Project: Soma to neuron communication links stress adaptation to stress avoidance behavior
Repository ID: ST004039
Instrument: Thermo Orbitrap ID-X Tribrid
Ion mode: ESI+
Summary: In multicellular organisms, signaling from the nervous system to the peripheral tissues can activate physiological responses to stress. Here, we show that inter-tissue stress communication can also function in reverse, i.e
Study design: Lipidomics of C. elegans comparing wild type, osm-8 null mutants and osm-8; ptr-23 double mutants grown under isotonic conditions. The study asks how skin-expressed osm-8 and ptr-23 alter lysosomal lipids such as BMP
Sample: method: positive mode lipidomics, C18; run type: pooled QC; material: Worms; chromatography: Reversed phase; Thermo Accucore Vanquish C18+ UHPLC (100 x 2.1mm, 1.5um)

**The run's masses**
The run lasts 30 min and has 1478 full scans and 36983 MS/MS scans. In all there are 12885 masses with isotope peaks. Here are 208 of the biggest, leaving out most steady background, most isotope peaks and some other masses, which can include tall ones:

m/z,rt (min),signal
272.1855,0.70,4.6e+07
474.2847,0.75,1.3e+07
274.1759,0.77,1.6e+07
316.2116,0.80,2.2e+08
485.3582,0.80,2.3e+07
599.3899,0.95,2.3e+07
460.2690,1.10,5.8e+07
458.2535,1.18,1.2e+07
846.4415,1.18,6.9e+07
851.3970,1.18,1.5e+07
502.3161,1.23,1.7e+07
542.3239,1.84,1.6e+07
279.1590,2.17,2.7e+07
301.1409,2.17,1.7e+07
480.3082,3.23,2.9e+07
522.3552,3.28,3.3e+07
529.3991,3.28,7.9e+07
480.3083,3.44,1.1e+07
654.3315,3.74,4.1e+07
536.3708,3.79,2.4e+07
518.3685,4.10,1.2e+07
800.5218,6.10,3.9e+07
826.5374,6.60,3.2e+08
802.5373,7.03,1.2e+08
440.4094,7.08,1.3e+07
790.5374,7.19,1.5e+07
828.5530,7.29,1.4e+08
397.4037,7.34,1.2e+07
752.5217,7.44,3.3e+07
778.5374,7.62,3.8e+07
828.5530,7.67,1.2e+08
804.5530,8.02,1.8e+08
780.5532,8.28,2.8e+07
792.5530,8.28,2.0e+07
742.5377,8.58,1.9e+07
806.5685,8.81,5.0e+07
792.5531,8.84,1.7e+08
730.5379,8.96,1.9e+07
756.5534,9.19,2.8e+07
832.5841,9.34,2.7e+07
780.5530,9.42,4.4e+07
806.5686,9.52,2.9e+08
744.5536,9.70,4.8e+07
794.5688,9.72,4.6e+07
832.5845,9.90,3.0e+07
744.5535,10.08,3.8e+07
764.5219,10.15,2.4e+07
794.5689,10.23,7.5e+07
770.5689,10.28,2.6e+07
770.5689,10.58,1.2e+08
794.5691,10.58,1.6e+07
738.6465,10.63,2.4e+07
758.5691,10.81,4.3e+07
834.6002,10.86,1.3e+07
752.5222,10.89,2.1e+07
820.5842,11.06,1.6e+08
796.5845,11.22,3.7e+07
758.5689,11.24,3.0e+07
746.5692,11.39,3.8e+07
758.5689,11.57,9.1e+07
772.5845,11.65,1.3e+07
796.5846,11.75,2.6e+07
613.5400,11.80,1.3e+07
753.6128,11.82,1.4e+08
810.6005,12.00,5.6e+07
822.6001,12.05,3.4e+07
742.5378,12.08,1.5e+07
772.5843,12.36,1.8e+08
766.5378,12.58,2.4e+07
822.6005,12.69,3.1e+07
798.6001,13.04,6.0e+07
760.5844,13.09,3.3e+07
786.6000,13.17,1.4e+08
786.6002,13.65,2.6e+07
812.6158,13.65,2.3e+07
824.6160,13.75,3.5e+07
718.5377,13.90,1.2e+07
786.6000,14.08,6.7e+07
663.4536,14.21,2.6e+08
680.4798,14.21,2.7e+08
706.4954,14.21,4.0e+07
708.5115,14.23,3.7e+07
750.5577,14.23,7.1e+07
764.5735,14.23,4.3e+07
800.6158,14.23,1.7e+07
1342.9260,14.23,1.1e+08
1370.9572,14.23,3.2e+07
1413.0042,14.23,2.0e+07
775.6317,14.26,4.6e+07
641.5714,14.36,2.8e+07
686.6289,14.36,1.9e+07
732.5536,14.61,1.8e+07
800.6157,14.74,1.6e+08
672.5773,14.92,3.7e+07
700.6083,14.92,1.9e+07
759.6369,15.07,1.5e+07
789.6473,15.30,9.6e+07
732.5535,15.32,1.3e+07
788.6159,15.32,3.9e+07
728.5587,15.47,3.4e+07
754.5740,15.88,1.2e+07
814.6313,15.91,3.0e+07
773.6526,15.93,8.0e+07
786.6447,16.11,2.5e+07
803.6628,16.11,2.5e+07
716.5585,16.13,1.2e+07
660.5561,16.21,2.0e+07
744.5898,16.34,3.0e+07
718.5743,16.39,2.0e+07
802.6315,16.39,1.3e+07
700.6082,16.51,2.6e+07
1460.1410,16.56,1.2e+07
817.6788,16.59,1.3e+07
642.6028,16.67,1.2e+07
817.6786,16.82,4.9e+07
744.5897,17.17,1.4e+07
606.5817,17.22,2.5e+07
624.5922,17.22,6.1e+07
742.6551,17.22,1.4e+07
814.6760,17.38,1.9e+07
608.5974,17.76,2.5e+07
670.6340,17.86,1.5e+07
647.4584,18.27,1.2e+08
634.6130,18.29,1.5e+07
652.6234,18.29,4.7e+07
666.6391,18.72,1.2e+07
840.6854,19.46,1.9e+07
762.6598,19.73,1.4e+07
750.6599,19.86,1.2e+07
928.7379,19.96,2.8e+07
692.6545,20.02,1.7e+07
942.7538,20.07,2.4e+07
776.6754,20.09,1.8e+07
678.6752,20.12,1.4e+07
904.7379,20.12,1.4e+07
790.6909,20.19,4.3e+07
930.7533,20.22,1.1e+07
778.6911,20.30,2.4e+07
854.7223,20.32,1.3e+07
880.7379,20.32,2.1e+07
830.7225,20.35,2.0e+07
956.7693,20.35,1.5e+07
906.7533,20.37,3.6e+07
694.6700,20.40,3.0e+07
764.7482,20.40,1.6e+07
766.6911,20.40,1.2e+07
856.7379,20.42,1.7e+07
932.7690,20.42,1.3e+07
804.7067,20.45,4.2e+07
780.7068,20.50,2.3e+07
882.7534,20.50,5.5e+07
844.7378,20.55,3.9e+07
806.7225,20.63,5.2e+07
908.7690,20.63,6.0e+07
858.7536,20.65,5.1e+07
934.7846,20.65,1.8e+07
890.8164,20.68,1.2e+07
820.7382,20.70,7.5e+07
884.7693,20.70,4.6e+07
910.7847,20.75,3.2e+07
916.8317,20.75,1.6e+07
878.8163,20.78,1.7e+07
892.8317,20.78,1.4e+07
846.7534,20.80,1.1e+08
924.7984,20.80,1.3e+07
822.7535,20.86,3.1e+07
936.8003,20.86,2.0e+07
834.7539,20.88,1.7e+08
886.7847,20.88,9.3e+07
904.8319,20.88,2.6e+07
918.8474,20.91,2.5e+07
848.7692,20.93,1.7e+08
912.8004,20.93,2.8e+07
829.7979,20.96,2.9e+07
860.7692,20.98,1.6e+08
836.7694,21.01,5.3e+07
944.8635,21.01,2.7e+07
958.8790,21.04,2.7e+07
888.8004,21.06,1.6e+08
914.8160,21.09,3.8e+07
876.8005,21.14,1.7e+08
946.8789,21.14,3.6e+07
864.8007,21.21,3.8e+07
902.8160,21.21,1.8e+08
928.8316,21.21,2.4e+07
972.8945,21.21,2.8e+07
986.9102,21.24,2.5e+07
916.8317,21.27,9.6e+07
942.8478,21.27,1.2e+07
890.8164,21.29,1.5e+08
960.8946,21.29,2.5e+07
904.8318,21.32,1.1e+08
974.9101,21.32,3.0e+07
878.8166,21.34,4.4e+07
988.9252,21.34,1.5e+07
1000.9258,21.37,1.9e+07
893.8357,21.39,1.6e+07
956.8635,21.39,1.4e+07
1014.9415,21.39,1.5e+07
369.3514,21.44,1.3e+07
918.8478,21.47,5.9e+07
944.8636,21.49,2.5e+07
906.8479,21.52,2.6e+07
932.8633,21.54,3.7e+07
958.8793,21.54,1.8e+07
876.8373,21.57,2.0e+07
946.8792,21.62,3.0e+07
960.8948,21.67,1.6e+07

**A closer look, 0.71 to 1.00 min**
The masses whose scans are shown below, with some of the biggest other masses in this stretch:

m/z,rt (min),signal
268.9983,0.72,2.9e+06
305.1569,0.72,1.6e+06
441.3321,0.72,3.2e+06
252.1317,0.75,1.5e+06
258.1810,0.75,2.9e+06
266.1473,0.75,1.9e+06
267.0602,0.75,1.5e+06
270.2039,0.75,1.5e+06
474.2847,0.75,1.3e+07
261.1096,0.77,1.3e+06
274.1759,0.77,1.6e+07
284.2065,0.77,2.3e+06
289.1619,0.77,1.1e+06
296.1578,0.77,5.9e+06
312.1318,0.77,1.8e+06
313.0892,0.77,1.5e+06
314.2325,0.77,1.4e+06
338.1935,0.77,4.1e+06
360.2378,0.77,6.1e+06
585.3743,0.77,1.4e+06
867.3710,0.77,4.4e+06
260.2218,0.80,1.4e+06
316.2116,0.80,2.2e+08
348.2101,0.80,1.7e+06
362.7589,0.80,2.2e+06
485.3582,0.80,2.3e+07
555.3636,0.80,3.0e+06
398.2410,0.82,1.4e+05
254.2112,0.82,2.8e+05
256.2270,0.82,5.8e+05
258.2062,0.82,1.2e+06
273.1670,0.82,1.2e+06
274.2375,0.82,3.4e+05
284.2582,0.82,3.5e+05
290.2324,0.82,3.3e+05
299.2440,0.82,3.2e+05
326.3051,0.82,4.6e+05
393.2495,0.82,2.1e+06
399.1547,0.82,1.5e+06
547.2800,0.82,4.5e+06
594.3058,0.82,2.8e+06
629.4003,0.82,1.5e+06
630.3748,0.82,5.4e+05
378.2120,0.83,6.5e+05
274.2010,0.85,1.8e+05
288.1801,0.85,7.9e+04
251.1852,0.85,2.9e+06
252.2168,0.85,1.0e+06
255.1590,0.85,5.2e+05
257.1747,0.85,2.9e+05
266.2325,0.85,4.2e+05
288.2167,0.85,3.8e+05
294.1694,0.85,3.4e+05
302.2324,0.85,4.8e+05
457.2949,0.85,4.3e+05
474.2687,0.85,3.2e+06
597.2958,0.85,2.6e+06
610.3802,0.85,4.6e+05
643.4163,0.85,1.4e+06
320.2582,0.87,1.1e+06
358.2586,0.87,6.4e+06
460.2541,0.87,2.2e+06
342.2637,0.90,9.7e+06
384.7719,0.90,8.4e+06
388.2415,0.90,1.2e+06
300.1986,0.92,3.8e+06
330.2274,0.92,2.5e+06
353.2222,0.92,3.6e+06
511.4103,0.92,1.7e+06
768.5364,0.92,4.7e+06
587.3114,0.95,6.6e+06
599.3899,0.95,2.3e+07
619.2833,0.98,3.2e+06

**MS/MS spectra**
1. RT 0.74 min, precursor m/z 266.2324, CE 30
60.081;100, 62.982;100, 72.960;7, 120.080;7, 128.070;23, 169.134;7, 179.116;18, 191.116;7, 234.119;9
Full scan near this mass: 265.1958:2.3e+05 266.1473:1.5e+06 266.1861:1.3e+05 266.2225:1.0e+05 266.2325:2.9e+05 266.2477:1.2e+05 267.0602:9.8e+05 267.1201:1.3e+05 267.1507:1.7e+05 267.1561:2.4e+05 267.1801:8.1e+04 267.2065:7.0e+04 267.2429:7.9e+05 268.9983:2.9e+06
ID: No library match. No confident formula. Fragments with one fitting formula: 60.081 C3H10N+. The spectrum may be mixed.

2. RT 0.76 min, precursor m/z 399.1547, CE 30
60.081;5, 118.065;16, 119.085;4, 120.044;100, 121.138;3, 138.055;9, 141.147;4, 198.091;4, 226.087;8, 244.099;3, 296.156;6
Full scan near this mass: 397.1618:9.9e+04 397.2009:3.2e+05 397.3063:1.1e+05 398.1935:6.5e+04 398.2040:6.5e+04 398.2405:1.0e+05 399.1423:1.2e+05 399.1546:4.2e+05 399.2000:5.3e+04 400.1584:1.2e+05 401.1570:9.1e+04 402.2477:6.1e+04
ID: Tentatively Nc1ccccc1C(=O)OCC1OC(n2ccc3ccccc32)C(O)C(O)C1O (C21H22N2O6, [M+H]+). (p = 0.65).
Chance of each structure for C21H22N2O6 [M+H]+:
Nc1ccccc1C(=O)OCC1OC(n2ccc3ccccc32)C(O)C(O)C1O, p=65%
not listed, p=35%
Annotated peaks:
226.087 C14H12NO2+
138.055 C7H8NO2+
120.044 C7H6NO+
118.065 C8H8N+
60.081 C3H10N+

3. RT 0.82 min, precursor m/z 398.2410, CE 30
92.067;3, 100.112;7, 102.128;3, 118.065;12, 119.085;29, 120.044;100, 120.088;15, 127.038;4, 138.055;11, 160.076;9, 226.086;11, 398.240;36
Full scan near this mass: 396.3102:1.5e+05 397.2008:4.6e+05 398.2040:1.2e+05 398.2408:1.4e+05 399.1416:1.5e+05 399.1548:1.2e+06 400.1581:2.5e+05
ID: Tentative composition C21H33N3NaO3+. Another ion of the same compound would help confirm this. (p = 0.80).
Annotated peaks:
398.240 C21H33N3NaO3+ precursor
160.076 C10H10NO+
138.055 C7H8NO2+
120.044 C7H6NO+
119.085 C9H11+
118.065 C8H8N+
100.112 C6H14N+

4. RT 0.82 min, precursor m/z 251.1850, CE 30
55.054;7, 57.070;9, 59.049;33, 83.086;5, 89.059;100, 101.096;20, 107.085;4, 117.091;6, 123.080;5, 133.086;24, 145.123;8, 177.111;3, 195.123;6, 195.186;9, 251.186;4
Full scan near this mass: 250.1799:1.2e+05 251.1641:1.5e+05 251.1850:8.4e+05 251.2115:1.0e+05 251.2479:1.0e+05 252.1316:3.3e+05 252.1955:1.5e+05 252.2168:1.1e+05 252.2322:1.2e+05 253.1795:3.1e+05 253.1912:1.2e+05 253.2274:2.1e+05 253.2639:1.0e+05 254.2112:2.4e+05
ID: C12H26O5, [M+H]+: Tetraethyleneglycol monobutyl ether or an isomer (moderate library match). CCCCOCCOCCOCCOCCO.
Annotated peaks:
251.186 C12H27O5+ precursor
195.123 C8H19O5+ loss of C4H8
177.111 C8H17O4+ loss of C4H10O
145.123 C8H17O2+
133.086 C6H13O3+
117.091 C6H13O2+
101.096 C6H13O+
89.059 C4H9O2+
83.086 C6H11+
59.049 C3H7O+
57.070 C4H9+
55.054 C4H7+

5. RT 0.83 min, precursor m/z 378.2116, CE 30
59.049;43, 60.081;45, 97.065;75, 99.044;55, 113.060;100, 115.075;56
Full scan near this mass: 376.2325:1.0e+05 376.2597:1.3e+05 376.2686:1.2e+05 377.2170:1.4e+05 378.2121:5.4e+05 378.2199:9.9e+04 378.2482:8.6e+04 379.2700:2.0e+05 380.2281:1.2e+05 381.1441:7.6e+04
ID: The ion is C17H32NO8+. A better scan would help confirm this. (p = 0.96).
Annotated peaks:
115.075 C6H11O2+
113.060 C6H9O2+
99.044 C5H7O2+
97.065 C6H9O+
59.049 C3H7O+

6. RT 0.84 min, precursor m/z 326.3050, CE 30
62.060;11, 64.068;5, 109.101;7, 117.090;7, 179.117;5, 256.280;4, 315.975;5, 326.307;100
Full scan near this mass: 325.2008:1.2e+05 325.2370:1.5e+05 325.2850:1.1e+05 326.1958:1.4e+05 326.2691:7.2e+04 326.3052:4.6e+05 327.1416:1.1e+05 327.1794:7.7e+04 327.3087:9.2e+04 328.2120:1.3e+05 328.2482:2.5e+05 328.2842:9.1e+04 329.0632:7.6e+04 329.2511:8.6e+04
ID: N-acylethanolamine; NAE 18:1; C20H39NO2; [M+H]+. Double-bond position and branching are not determined.
Annotated peaks:
326.307 C20H40NO2+ precursor
117.090 C6H13O2+
109.101 C8H13+
62.060 C2H8NO+

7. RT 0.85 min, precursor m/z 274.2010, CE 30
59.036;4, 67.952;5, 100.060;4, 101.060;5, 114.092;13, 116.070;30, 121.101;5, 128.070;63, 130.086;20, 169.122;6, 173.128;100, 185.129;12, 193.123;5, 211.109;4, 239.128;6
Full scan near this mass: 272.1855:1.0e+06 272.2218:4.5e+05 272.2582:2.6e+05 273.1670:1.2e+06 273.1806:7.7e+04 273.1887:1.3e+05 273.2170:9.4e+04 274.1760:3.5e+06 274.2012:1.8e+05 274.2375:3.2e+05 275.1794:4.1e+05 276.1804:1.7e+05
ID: Tentative composition C14H28NO4+. A better scan would help confirm this. (p = 0.75) The spectrum may be mixed.
Annotated peaks:
169.122 C10H17O2+
130.086 C6H12NO2+
128.070 C6H10NO2+
121.101 C9H13+
116.070 C5H10NO2+
114.092 C6H12NO+
101.060 C5H9O2+

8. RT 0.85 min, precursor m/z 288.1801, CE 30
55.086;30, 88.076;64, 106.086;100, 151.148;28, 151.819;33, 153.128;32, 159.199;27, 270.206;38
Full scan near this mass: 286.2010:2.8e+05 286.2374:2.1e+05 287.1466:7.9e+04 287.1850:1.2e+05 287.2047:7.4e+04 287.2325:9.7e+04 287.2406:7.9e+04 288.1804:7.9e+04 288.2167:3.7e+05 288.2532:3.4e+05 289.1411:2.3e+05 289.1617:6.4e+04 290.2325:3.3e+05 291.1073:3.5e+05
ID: Tentative composition C14H26NO5+. A better scan would help confirm this. (p = 0.84) The spectrum may be mixed.
Annotated peaks:
151.148 C11H19+
106.086 C4H12NO2+
88.076 C4H10NO+

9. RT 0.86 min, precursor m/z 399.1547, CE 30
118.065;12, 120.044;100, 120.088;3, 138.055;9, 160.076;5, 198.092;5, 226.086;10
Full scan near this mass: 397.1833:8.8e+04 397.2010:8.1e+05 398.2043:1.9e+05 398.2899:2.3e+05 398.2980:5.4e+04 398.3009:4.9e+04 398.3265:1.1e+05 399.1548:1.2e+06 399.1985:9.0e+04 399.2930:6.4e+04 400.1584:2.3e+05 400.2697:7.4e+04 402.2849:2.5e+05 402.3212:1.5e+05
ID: Tentatively Nc1ccccc1C(=O)OCC1OC(n2ccc3ccccc32)C(O)C(O)C1O (C21H22N2O6, [M+H]+). (p = 0.66).
Chance of each structure for C21H22N2O6 [M+H]+:
Nc1ccccc1C(=O)OCC1OC(n2ccc3ccccc32)C(O)C(O)C1O, p=66%
not listed, p=34%
Annotated peaks:
226.086 C14H12NO2+
198.092 C13H12NO+
160.076 C10H10NO+
138.055 C7H8NO2+
120.044 C7H6NO+
118.065 C8H8N+

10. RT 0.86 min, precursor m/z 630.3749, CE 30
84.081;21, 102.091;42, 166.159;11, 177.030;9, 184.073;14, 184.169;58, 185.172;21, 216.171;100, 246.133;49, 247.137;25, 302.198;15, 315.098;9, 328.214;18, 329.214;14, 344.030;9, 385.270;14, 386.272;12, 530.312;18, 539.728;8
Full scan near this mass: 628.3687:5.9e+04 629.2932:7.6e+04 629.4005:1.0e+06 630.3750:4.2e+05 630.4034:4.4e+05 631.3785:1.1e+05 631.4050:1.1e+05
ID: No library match. No confident formula. Fragments with one fitting formula: 166.159 C11H20N+, 102.091 C5H12NO+, 84.081 C5H10N+. Possible markers: 84.081 (lysine or pipecolate immonium). The spectrum may be mixed.

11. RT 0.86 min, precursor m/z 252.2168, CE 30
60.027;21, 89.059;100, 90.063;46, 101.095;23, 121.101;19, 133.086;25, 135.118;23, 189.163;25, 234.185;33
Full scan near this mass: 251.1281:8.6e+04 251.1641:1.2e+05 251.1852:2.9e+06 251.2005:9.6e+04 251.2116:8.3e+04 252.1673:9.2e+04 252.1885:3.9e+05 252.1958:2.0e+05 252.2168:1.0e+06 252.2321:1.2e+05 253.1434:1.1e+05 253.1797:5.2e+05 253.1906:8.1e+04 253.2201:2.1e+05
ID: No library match. No confident formula.

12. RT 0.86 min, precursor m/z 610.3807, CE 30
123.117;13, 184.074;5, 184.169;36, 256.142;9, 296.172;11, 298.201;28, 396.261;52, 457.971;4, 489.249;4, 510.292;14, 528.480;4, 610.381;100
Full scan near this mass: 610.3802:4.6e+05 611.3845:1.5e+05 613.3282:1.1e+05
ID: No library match. No confident formula. Fragments with one fitting formula: 123.117 C9H15+.

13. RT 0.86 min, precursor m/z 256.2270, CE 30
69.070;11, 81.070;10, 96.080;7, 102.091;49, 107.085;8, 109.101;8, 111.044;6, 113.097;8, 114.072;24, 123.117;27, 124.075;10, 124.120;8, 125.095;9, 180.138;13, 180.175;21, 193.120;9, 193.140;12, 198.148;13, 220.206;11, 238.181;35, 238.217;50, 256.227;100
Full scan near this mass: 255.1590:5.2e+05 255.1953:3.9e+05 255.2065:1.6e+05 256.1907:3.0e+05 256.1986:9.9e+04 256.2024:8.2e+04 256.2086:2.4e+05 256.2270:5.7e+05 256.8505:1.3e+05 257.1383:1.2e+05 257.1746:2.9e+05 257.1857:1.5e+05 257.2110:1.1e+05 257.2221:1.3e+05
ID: The ion is C15H30NO2+. (p = 0.99).
Annotated peaks:
256.227 C15H30NO2+ precursor
238.217 C15H28NO+ loss of H2O
220.206 C15H26N+ loss of 2 H2O
198.148 C11H20NO2+ loss of C4H10
180.175 C12H22N+ loss of C3H8O2
125.095 C8H13O+
124.075 C7H10NO+
123.117 C9H15+
113.097 C7H13O+
111.044 C6H7O2+
109.101 C8H13+
107.085 C8H11+
102.091 C5H12NO+
96.080 C6H10N+
81.070 C6H9+
69.070 C5H9+

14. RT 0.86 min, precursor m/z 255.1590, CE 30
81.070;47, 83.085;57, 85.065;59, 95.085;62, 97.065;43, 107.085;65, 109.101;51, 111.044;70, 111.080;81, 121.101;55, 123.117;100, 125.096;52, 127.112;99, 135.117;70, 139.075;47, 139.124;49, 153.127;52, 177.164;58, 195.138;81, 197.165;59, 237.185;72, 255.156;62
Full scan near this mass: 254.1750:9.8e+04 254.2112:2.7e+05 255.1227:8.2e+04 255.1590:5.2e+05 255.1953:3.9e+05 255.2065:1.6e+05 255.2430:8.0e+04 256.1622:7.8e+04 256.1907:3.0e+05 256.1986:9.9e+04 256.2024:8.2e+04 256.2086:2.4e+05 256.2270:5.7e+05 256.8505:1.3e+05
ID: Likely formula C14H22O4 ([M+H]+, ion C14H23O4+). (p = 0.84) The spectrum may be mixed.
Annotated peaks:
255.156 C14H23O4+ precursor
195.138 C12H19O2+ loss of C2H4O2
177.164 C13H21+ loss of CH2O4
153.127 C10H17O+
139.075 C8H11O2+
135.117 C10H15+
127.112 C8H15O+
125.096 C8H13O+
123.117 C9H15+
121.101 C9H13+
111.080 C7H11O+
111.044 C6H7O2+
109.101 C8H13+
107.085 C8H11+
97.065 C6H9O+
95.085 C7H11+
85.065 C5H9O+
83.085 C6H11+
81.070 C6H9+

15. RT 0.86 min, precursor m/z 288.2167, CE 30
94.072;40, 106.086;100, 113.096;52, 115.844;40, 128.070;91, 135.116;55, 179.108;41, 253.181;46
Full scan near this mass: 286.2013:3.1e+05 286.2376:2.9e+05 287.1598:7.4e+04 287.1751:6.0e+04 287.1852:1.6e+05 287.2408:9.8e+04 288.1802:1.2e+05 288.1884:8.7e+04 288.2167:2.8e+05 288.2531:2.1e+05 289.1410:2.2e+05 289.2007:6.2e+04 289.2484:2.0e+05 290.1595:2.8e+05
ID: Tentative composition C15H30NO4+. (p = 0.88) The spectrum may be mixed.
Annotated peaks:
135.116 C10H15+
128.070 C6H10NO2+
113.096 C7H13O+
106.086 C4H12NO2+

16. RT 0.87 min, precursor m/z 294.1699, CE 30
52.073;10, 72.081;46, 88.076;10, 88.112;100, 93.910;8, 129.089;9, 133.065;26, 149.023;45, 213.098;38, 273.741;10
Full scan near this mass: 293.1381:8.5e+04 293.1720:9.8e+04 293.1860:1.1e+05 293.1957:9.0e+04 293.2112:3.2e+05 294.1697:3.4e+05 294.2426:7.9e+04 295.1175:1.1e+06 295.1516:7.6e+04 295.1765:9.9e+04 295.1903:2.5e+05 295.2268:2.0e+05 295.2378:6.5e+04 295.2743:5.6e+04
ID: The ion is C16H24NO4+. Another ion of the same compound would help confirm this. (p = 0.94).
Annotated peaks:
149.023 C8H5O3+
133.065 C9H9O+

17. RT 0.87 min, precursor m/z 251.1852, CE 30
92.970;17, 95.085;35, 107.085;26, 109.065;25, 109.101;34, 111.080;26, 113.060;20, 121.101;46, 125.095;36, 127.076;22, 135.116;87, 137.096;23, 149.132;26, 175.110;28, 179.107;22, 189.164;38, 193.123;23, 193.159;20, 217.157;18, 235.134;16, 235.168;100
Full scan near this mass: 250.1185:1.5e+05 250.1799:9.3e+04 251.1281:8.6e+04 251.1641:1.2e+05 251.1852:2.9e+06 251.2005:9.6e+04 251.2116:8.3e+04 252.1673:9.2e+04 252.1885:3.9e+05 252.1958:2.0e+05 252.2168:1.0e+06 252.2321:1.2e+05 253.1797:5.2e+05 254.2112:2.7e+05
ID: Tentative composition C12H27O5+. (p = 0.80).
Annotated peaks:
149.132 C11H17+
137.096 C9H13O+
135.116 C10H15+
127.076 C7H11O2+
125.095 C8H13O+
121.101 C9H13+
113.060 C6H9O2+
111.080 C7H11O+
109.101 C8H13+
109.065 C7H9O+
107.085 C8H11+
95.085 C7H11+

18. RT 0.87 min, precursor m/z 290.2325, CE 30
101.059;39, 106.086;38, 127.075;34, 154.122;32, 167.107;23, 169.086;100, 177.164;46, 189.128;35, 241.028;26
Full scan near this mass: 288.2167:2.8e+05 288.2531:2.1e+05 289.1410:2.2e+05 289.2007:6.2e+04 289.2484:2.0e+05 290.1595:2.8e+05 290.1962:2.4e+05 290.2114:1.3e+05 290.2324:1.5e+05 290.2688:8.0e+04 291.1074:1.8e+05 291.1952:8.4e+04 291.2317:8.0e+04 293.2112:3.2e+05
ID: Tentative composition C15H32NO4+. Another ion of the same compound would help confirm this. (p = 0.88) The spectrum may be mixed.
Annotated peaks:
177.164 C13H21+
154.122 C9H16NO+
127.075 C7H11O2+
106.086 C4H12NO2+
101.059 C5H9O2+

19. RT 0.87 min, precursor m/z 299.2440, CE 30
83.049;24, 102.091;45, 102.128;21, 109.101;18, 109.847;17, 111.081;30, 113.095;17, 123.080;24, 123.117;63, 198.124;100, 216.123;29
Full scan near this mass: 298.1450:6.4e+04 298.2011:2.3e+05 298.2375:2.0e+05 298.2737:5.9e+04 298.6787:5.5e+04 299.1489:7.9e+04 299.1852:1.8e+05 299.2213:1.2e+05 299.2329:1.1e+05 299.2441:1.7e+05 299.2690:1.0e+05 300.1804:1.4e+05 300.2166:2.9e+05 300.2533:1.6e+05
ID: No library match. Formula candidates: C15H31N4O2+, score 0.61. Top candidate: [M+H]+ of C15H30N4O2. Assuming C15H31N4O2+: assigned ions: 198.124 C9H16N3O2+, 123.117 C9H15+, 123.080 C8H11O+, 113.095 C7H13O+, 111.081 C7H11O+, 109.101 C8H13+, 102.128 C6H16N+, 102.091 C5H12NO+, 83.049 C5H7O+. The spectrum may be mixed.

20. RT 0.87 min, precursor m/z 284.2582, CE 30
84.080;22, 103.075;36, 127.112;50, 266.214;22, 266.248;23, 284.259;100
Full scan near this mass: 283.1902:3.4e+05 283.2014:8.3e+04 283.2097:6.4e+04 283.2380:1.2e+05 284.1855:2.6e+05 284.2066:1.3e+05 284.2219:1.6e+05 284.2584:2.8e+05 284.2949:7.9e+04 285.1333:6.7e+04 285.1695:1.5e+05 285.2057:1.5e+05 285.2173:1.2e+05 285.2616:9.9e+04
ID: The ion is C17H34NO2+. (p = 0.96).
Annotated peaks:
284.259 C17H34NO2+ precursor
266.248 C17H32NO+ loss of H2O
127.112 C8H15O+
103.075 C5H11O2+
84.080 C5H10N+

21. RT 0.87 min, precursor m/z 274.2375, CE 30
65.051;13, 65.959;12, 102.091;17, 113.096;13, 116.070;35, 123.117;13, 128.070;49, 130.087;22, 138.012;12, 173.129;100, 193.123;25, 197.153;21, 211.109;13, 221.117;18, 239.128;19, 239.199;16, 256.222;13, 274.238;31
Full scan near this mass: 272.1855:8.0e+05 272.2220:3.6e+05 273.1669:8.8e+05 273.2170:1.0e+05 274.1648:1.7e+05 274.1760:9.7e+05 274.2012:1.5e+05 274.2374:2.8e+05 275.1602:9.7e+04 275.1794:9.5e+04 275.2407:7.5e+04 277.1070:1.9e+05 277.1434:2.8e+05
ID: Tentative composition C15H32NO3+. A better scan would help confirm this. The spectrum may be mixed.

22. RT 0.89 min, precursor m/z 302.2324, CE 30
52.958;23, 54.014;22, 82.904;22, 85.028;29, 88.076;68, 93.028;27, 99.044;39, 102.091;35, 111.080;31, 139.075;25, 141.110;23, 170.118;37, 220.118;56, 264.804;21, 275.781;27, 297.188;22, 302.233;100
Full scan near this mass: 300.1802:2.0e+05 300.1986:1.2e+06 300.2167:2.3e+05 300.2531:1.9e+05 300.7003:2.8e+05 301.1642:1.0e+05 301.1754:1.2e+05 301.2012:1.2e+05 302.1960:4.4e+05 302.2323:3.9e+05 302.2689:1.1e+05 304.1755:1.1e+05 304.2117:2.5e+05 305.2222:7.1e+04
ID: Tentative composition C16H32NO4+. A better scan would help confirm this. The spectrum may be mixed.

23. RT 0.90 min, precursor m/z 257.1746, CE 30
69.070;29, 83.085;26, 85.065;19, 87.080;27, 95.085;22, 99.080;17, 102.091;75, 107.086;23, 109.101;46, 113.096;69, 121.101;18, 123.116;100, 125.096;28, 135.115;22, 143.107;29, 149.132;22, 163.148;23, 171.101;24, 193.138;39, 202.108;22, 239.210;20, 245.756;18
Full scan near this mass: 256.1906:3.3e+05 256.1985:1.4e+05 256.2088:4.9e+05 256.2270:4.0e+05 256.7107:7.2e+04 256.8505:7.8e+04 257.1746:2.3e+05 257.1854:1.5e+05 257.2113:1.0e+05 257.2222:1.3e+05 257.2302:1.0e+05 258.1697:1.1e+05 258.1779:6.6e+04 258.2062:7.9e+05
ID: Likely formula C14H24O4 ([M+H]+, ion C14H25O4+). (p = 0.70) The spectrum may be mixed.
Annotated peaks:
171.101 C9H15O3+ loss of C5H10O
163.148 C12H19+ loss of C2H6O4
149.132 C11H17+
143.107 C8H15O2+
125.096 C8H13O+
123.116 C9H15+
121.101 C9H13+
113.096 C7H13O+
109.101 C8H13+
107.086 C8H11+
99.080 C6H11O+
95.085 C7H11+
87.080 C5H11O+
85.065 C5H9O+
83.085 C6H11+
69.070 C5H9+

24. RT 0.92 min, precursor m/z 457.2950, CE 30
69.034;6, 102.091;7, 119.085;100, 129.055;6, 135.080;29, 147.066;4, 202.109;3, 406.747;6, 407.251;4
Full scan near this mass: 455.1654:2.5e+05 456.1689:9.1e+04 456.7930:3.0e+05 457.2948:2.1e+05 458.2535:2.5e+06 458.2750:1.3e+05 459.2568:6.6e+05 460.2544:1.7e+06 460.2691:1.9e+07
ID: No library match. No confident formula. Fragments with one fitting formula: 135.080 C9H11O+, 129.055 C6H9O3+, 119.085 C9H11+, 102.091 C5H12NO+, 69.034 C4H5O+. The spectrum may be mixed.

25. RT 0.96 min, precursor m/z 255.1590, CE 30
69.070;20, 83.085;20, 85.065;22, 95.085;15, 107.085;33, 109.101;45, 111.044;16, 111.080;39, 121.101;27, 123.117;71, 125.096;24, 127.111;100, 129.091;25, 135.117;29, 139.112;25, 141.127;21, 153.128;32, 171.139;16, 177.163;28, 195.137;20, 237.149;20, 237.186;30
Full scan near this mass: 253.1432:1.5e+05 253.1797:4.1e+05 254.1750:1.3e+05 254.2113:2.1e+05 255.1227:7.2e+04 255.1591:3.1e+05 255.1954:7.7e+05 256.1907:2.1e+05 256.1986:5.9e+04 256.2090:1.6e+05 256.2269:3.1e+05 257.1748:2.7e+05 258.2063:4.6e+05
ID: Likely formula C14H22O4 ([M+H]+, ion C14H23O4+). (p = 0.82) The spectrum may be mixed.
Annotated peaks:
237.149 C14H21O3+ loss of H2O
195.137 C12H19O2+ loss of C2H4O2
177.163 C13H21+ loss of CH2O4
153.128 C10H17O+
141.127 C9H17O+
139.112 C9H15O+
135.117 C10H15+
129.091 C7H13O2+
127.111 C8H15O+
125.096 C8H13O+
123.117 C9H15+
121.101 C9H13+
111.080 C7H11O+
111.044 C6H7O2+
109.101 C8H13+
107.085 C8H11+
95.085 C7H11+
85.065 C5H9O+
83.085 C6H11+
69.070 C5H9+

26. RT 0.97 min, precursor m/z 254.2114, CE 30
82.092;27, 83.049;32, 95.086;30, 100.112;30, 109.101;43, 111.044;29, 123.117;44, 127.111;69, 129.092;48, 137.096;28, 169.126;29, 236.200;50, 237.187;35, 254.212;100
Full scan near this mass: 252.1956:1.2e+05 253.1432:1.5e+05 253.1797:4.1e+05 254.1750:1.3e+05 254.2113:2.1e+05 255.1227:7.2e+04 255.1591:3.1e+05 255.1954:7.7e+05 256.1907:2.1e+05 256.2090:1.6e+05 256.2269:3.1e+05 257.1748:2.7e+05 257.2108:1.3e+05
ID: The ion is C15H28NO2+. (p = 1.00).
Annotated peaks:
254.212 C15H28NO2+ precursor
236.200 C15H26NO+ loss of H2O
137.096 C9H13O+
127.111 C8H15O+
123.117 C9H15+
111.044 C6H7O2+
109.101 C8H13+
95.086 C7H11+
83.049 C5H7O+

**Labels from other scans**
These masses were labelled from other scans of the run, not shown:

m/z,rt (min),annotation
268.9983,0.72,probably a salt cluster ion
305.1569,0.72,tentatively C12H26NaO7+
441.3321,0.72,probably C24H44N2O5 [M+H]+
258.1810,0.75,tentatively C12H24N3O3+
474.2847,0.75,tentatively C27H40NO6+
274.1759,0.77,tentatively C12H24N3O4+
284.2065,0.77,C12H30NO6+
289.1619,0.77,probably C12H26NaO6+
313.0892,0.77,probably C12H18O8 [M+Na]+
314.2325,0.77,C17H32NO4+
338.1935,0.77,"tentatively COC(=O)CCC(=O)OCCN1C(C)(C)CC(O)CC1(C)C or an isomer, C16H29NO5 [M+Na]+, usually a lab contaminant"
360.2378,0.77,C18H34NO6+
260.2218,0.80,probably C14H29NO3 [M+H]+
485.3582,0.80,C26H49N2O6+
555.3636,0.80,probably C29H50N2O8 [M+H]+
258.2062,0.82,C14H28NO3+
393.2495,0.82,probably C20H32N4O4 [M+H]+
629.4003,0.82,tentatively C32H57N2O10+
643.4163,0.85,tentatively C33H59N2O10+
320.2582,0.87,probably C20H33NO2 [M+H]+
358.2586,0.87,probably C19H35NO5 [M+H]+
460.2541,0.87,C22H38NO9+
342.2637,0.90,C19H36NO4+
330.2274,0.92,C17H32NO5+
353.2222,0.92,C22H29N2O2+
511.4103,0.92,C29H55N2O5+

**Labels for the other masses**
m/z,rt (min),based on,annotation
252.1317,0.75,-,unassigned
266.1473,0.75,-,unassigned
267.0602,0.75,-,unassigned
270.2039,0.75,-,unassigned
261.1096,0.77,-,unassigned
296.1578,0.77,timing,probably [M+Na]+ of the molecule that gives 274.1759 (tentatively C12H23N3O4)
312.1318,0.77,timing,probably [M+K]+ of the molecule that gives 274.1759 (tentatively C12H23N3O4)
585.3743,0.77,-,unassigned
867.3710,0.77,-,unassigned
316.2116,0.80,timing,"probably [M+H]+ of the molecule that gives 338.1935 (tentatively COC(=O)CCC(=O)OCCN1C(C)(C)CC(O)CC1(C)C or an isomer), usually a lab contaminant"
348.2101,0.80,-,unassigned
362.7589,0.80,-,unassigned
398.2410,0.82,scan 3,tentatively C21H33N3NaO3+
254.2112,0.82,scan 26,C15H28NO2+
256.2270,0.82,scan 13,C15H30NO2+
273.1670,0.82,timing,"probably [M+Na]+ of the molecule that gives 251.1852 (tentatively Tetraethyleneglycol monobutyl ether or an isomer), usually a lab contaminant"
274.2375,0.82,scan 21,tentatively C15H32NO3+ (the spectrum may be mixed)
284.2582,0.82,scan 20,C17H34NO2+
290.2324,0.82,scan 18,tentatively C15H32NO4+ (the spectrum may be mixed)
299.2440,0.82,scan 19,unassigned
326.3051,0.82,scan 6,"NAE 18:1, C20H39NO2 [M+H]+"
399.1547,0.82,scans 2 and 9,"tentatively Nc1ccccc1C(=O)OCC1OC(n2ccc3ccccc32)C(O)C(O)C1O, C21H22N2O6 [M+H]+"
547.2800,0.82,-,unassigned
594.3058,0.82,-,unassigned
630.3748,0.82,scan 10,unassigned
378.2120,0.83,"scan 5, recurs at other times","probably C17H32NO8+ (perhaps background, or a peak's tail)"
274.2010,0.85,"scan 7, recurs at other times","tentatively C14H28NO4+ (the spectrum may be mixed) (perhaps background, or a peak's tail)"
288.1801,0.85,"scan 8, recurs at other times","tentatively C14H26NO5+ (the spectrum may be mixed) (perhaps background, or a peak's tail)"
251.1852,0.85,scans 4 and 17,"tentatively Tetraethyleneglycol monobutyl ether or an isomer, C12H26O5 [M+H]+, usually a lab contaminant"
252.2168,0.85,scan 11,unassigned
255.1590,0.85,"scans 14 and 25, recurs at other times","probably C14H22O4 [M+H]+ (the spectrum may be mixed) (perhaps background, or a peak's tail)"
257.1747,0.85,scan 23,probably C14H24O4 [M+H]+ (the spectrum may be mixed)
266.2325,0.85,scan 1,unassigned
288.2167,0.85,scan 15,tentatively C15H30NO4+ (the spectrum may be mixed)
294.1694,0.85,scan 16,probably C16H24NO4+
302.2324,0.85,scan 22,tentatively C16H32NO4+ (the spectrum may be mixed)
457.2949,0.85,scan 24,unassigned
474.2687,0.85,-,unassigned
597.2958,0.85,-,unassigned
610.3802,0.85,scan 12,unassigned
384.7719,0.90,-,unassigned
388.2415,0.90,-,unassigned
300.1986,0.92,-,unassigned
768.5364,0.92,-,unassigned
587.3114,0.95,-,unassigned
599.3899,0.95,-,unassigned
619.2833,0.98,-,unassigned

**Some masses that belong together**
- At 0.77 min, 2 masses probably come from one molecule, tentatively COC(=O)CCC(=O)OCCN1C(C)(C)CC(O)CC1(C)C or an isomer (C16H29NO5), usually a lab contaminant: 338.1935 [M+Na]+ and 316.2116 [M+H]+.
- At 0.77 min, 3 masses probably come from one molecule, C12H23N3O4: 274.1759 [M+H]+, 296.1578 [M+Na]+ and 312.1318 [M+K]+.
- At 0.85 min, 2 masses probably come from one molecule, tentatively Tetraethyleneglycol monobutyl ether or an isomer (C12H26O5), usually a lab contaminant: 251.1852 [M+H]+ and 273.1670 [M+Na]+.